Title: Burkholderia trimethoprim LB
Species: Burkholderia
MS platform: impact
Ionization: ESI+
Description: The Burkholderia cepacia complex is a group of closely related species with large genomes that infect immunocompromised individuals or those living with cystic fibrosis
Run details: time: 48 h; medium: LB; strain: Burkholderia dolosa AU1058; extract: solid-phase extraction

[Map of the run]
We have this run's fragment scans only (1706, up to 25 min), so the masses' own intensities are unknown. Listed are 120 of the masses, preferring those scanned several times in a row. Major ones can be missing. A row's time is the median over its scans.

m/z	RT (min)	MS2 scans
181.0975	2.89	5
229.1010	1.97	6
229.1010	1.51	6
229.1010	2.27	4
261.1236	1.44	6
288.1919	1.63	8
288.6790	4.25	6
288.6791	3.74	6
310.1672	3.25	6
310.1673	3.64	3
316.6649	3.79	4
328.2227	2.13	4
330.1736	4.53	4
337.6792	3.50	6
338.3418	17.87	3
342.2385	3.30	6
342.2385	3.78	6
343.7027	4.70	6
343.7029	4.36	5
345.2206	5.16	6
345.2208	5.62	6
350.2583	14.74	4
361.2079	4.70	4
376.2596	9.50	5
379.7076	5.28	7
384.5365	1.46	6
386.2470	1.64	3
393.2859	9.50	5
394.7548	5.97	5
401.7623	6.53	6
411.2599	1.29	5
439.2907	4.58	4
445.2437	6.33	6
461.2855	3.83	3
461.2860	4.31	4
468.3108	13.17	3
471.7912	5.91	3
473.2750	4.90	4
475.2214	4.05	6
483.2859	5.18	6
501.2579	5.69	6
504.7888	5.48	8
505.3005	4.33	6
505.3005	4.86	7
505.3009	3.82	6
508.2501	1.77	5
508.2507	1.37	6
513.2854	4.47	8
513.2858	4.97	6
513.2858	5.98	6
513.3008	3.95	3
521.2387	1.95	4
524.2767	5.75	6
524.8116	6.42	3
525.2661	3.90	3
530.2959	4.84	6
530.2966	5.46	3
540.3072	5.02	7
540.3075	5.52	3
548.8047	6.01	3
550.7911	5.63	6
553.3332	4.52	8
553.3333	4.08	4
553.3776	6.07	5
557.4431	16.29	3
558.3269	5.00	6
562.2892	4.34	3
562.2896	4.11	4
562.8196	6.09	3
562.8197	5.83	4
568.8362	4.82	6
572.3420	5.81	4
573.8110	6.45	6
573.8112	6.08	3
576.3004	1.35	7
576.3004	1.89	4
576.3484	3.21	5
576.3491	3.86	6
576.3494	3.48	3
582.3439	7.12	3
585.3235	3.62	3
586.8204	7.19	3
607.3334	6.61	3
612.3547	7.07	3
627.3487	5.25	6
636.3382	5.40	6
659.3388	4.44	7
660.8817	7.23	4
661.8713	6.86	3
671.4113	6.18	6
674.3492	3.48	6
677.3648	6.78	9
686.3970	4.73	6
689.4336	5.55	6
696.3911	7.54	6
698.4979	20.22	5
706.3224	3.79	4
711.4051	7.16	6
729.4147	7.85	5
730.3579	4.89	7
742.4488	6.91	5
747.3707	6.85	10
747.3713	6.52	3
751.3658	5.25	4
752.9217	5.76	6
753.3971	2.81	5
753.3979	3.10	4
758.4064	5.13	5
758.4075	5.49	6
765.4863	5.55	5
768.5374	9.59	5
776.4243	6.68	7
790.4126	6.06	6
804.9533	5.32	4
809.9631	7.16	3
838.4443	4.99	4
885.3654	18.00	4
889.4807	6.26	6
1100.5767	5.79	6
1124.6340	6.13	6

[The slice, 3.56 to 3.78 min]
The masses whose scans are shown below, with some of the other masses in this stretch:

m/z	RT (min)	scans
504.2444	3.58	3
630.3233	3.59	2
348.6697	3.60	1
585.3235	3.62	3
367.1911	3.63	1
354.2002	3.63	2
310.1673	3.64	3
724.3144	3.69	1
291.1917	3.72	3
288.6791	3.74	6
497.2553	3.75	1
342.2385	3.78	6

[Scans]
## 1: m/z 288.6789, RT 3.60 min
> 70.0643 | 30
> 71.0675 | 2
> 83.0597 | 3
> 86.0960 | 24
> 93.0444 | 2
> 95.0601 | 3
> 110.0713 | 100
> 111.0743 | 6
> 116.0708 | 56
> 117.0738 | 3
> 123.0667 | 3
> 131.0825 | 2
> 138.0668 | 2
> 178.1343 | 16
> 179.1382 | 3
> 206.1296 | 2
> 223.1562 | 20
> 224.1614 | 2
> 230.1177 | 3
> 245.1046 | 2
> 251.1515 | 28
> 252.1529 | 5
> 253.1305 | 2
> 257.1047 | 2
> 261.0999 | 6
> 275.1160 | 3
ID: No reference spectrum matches. Formula: undetermined. Small ions: 86.0960 C5H12N+.

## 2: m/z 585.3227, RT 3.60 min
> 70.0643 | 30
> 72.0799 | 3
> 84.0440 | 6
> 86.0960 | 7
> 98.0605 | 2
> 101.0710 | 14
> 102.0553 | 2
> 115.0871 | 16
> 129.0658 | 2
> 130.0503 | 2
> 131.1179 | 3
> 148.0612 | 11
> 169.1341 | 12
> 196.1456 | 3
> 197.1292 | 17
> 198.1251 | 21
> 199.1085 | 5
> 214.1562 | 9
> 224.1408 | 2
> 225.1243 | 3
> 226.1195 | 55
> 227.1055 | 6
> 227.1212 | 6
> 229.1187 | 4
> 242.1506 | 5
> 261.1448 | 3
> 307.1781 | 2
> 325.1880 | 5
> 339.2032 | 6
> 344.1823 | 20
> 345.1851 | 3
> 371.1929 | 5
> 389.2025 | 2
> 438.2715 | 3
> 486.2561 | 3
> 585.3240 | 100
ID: [M+H]+ of C26H44N6O9; a weak lead is CC(C)CC(NC(=O)C(CCC(N)=O)NC(=O)C1CCCN1C(=O)C(N)C(C)C)C(=O)NC(CCC(=O)O)C(=O)O or something close to it.
Peak assignments:
  84.0440: C4H6NO+
  86.0960: C5H12N+
  101.0710: C4H9N2O+
  102.0553: C4H8NO2+
  115.0871: C5H11N2O+
  130.0503: C5H8NO3+
  131.1179: C6H15N2O+
  169.1341: C9H17N2O+
  196.1456: C10H18N3O+
  197.1292: C10H17N2O2+
  198.1251: C9H16N3O2+
  199.1085: C9H15N2O3+
  214.1562: C10H20N3O2+
  225.1243: C11H17N2O3+
  226.1195: C10H16N3O3+
  227.1055: C13H13N3O+•
  229.1187: C10H17N2O4+
  242.1506: C11H20N3O3+
  261.1448: C11H21N2O5+
  307.1781: C15H23N4O3+
  325.1880: C15H25N4O4+
  344.1823: C15H26N3O6+
  371.1929: C16H27N4O6+
  486.2561: C21H36N5O8+ (C5H9NO lost)
  585.3240: precursor
Structure candidates for C26H44N6O9 [M+H]+, most likely first:
  CC(C)CC(NC(=O)C(CCC(N)=O)NC(=O)C1CCCN1C(=O)C(N)C(C)C)C(=O)NC(CCC(=O)O)C(=O)O: 0.14
  none of these: 0.86

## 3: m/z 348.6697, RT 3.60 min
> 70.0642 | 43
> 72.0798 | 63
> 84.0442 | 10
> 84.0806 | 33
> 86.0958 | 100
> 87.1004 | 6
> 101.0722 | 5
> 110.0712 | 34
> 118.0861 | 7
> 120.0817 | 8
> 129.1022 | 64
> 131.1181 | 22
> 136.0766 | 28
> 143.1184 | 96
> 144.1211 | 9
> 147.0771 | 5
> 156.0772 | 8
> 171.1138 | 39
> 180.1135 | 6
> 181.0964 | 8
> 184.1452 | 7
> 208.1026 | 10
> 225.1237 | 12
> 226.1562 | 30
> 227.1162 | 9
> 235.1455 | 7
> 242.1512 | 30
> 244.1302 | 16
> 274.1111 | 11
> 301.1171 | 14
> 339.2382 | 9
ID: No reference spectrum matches. Formula: undetermined. Small ions: 143.1184 C7H15N2O+, 136.0766 C8H10NO+, 131.1181 C6H15N2O+, 129.1022 C6H13N2O+, 118.0861 C5H12NO2+, 110.0712 C5H8N3+, 84.0806 C5H10N+, 84.0442 C4H6NO+.

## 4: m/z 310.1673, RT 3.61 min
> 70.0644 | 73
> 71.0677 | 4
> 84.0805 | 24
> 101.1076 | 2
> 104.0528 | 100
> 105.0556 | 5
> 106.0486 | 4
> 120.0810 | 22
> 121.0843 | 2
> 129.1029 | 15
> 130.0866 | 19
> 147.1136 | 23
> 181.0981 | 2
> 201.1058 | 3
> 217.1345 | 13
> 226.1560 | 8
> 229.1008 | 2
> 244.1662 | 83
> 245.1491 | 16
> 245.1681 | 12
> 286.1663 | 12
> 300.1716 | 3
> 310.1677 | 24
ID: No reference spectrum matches. Formula: undetermined. Small ions: 130.0866 C6H12NO2+, 129.1029 C6H13N2O+, 84.0805 C5H10N+.

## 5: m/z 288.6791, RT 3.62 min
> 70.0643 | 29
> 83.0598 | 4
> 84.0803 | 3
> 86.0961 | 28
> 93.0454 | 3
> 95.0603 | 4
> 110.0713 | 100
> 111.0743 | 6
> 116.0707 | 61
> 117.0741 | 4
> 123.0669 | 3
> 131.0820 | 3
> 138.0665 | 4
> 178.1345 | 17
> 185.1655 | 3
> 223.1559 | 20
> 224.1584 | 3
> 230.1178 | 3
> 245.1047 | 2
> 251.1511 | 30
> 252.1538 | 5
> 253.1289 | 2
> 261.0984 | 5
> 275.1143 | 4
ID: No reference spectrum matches. Formula: undetermined. Small ions: 86.0961 C5H12N+.

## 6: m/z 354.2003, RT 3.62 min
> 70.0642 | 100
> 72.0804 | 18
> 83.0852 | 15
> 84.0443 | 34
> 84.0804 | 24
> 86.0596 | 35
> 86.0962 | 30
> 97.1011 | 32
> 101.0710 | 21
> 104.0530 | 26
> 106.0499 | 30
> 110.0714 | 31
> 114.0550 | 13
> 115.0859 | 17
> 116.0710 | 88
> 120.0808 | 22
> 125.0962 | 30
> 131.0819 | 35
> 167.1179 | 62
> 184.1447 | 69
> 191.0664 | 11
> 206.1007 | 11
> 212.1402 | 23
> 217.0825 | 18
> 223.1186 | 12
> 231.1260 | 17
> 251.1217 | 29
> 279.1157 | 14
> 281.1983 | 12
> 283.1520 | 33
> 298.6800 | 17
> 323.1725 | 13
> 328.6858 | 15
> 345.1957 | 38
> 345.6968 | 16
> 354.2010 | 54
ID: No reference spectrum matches. Formula: undetermined. Small ions: 131.0819 C5H11N2O2+, 125.0962 C8H13O+, 116.0710 C5H10NO2+, 114.0550 C5H8NO2+, 110.0714 C5H8N3+, 106.0499 C3H8NO3+, 101.0710 C4H9N2O+, 97.1011 C7H13+, 86.0962 C5H12N+, 86.0596 C4H8NO+, 84.0804 C5H10N+, 84.0443 C4H6NO+, 83.0852 C6H11+, 72.0804 C4H10N+.

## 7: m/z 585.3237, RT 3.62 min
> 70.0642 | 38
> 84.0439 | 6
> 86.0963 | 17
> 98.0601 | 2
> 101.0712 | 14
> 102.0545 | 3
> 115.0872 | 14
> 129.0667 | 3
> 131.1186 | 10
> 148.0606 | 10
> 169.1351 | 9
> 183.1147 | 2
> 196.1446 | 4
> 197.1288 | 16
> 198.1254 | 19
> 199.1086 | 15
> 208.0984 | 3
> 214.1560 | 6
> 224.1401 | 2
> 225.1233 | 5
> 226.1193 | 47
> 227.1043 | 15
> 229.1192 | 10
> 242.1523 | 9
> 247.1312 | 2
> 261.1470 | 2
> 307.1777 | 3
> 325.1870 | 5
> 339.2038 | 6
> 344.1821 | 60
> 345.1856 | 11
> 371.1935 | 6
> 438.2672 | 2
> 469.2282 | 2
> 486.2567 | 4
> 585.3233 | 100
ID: [M+H]+ of C26H44N6O9; a weak lead is CC(C)CC(NC(=O)C(CCC(N)=O)NC(=O)C1CCCN1C(=O)C(N)C(C)C)C(=O)NC(CCC(=O)O)C(=O)O or something close to it.
Peak assignments:
  84.0439: C4H6NO+
  86.0963: C5H12N+
  101.0712: C4H9N2O+
  102.0545: C4H8NO2+
  115.0872: C5H11N2O+
  129.0667: C5H9N2O2+
  131.1186: C6H15N2O+
  148.0606: C5H10NO4+
  196.1446: C10H18N3O+
  197.1288: C10H17N2O2+
  199.1086: C9H15N2O3+
  214.1560: C10H20N3O2+
  225.1233: C11H17N2O3+
  226.1193: C10H16N3O3+
  227.1043: C11H11N6+
  307.1777: C15H23N4O3+
  339.2038: C16H27N4O4+
  344.1821: C15H26N3O6+
  371.1935: C16H27N4O6+
  486.2567: C21H36N5O8+ (C5H9NO lost)
  585.3233: precursor
Structure candidates for C26H44N6O9 [M+H]+, most likely first:
  CC(C)CC(NC(=O)C(CCC(N)=O)NC(=O)C1CCCN1C(=O)C(N)C(C)C)C(=O)NC(CCC(=O)O)C(=O)O: 0.14
  none of these: 0.86

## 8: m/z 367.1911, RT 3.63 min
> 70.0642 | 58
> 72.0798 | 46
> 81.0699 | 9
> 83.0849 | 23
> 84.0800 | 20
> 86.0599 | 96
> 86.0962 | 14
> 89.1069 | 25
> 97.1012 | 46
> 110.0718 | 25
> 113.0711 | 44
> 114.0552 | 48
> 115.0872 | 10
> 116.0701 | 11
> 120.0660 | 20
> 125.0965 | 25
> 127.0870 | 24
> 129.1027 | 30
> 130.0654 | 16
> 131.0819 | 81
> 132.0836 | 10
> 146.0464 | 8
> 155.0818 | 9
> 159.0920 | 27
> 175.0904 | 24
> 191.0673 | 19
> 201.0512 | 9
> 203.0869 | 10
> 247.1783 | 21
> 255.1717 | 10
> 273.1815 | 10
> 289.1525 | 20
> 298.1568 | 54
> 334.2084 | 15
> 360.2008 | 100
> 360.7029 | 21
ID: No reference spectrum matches. Formula: undetermined. Small ions: 159.0920 C10H11N2+, 155.0818 C7H11N2O2+, 146.0464 C6H4N5+, 131.0819 C5H11N2O2+, 130.0654 C9H8N+, 129.1027 C6H13N2O+, 127.0870 C6H11N2O+, 125.0965 C8H13O+, 115.0872 C5H11N2O+, 114.0552 C5H8NO2+, 113.0711 C5H9N2O+, 110.0718 C5H8N3+, 97.1012 C7H13+, 89.1069 C4H13N2+, 86.0962 C5H12N+, 86.0599 C4H8NO+, 81.0699 C6H9+.

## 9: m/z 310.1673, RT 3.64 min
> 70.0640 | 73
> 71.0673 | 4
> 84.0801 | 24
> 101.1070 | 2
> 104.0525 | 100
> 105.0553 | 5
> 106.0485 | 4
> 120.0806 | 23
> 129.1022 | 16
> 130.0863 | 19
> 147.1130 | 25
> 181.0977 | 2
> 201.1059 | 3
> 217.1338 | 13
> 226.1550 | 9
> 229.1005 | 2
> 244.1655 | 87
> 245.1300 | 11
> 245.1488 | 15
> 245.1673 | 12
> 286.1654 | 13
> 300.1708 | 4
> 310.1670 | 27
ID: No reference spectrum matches. Formula: undetermined. Small ions: 130.0863 C6H12NO2+.

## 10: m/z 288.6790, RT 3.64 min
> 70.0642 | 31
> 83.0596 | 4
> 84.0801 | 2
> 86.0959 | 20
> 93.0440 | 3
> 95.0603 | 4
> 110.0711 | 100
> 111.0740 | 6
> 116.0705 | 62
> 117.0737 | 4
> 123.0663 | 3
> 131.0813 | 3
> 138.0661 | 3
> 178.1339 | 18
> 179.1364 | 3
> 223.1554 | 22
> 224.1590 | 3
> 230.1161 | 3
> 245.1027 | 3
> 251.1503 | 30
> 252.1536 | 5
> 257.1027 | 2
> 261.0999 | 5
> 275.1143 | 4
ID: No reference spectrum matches. Formula: undetermined.

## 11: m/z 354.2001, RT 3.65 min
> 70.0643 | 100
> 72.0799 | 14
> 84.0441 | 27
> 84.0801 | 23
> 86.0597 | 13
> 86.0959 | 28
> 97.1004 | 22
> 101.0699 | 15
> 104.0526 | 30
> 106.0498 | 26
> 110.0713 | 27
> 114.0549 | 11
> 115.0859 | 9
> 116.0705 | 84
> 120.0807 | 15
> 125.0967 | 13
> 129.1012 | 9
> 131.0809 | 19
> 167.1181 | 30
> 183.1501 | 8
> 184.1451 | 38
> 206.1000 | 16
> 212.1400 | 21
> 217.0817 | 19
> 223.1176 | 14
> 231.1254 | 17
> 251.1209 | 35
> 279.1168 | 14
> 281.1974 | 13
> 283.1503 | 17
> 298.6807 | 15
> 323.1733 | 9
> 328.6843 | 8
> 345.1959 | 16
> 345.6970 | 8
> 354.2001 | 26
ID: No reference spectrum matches. Formula: undetermined. Small ions: 167.1181 C9H15N2O+, 125.0967 C8H13O+, 116.0705 C5H10NO2+, 114.0549 C5H8NO2+, 110.0713 C5H8N3+, 106.0498 C3H8NO3+, 86.0597 C4H8NO+, 84.0441 C4H6NO+.

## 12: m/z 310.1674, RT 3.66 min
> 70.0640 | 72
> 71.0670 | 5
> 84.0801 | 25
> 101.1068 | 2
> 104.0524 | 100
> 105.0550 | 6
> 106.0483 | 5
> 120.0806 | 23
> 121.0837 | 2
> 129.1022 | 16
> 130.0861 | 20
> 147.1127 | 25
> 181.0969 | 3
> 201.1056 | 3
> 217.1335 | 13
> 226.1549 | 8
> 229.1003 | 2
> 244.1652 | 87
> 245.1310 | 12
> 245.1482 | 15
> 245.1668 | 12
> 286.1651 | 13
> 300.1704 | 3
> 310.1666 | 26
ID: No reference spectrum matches. Formula: undetermined.

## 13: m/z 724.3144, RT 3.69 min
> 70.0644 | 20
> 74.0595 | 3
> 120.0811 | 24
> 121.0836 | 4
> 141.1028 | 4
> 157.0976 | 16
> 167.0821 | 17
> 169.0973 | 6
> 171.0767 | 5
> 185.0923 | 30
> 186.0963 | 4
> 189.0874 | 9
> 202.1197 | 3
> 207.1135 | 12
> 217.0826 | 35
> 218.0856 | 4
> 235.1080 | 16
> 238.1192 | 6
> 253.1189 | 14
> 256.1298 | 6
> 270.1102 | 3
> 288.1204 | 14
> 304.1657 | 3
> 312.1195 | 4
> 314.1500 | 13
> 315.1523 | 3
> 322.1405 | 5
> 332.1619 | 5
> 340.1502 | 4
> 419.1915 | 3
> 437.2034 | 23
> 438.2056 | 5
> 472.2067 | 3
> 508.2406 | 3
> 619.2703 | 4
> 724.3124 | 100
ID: C31H46N7O13+; most likely C31H45N7O13 as [M+H]+. No structure assigned.
Peak assignments:
  70.0644: C4H8N+
  74.0595: C3H8NO+
  141.1028: C7H13N2O+
  157.0976: C7H13N2O2+
  167.0821: C8H11N2O2+
  169.0973: C8H13N2O2+
  171.0767: C7H11N2O3+
  185.0923: C8H13N2O3+
  189.0874: C7H13N2O4+
  202.1197: C8H16N3O3+
  207.1135: C11H15N2O2+
  217.0826: C8H13N2O5+
  235.1080: C12H15N2O3+
  238.1192: C11H16N3O3+
  253.1189: C12H17N2O4+
  256.1298: C11H18N3O4+
  304.1657: C16H22N3O3+
  312.1195: C13H18N3O6+
  314.1500: C17H20N3O3+
  340.1502: C15H22N3O6+
  419.1915: C19H31O10+
  619.2703: C25H41N5O13+•
  724.3124: precursor

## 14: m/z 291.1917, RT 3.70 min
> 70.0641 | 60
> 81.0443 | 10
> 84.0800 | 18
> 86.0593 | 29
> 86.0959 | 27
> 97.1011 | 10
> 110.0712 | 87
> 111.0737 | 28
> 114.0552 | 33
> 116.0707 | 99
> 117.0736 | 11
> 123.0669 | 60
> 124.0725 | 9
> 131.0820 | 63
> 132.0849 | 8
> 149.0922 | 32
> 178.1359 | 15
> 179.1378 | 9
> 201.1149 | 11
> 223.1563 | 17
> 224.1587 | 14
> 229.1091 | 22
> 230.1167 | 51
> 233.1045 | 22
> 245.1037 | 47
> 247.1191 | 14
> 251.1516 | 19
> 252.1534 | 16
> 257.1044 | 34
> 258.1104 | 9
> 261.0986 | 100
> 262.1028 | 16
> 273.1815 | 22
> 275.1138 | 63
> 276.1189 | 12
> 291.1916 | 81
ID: The ion is C13H27N2O5+. This scan alone may not settle the call.

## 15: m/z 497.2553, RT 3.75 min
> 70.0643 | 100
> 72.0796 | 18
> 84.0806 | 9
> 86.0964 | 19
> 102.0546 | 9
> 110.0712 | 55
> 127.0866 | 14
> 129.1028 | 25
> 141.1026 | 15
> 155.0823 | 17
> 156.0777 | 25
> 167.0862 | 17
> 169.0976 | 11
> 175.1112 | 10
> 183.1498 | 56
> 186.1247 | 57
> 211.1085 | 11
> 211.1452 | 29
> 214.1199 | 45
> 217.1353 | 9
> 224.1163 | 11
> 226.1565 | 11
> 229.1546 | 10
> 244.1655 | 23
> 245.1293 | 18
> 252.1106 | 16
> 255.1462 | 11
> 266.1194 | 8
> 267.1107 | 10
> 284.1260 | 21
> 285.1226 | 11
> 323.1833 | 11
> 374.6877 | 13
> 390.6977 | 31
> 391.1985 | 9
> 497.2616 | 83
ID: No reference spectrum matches. Formula: undetermined. Small ions: 169.0976 C8H13N2O2+, 155.0823 C7H11N2O2+, 141.1026 C7H13N2O+, 129.1028 C6H13N2O+, 110.0712 C5H8N3+, 102.0546 C4H8NO2+, 86.0964 C5H12N+, 84.0806 C5H10N+.

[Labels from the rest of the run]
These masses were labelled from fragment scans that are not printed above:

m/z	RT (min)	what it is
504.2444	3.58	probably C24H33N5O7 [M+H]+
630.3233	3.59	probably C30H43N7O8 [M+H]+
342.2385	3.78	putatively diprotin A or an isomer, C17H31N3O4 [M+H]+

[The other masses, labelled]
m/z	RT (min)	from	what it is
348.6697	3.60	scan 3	unassigned
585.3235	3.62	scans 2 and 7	tentatively CC(C)CC(NC(=O)C(CCC(N)=O)NC(=O)C1CCCN1C(=O)C(N)C(C)C)C(=O)NC(CCC(=O)O)C(=O)O or an isomer, C26H44N6O9 [M+H]+
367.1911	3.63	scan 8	unassigned
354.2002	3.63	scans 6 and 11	unassigned
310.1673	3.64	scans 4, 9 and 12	unassigned
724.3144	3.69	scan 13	probably C31H45N7O13 [M+H]+
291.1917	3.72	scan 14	probably C13H27N2O5+
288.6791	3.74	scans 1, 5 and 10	unassigned
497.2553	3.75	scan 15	unassigned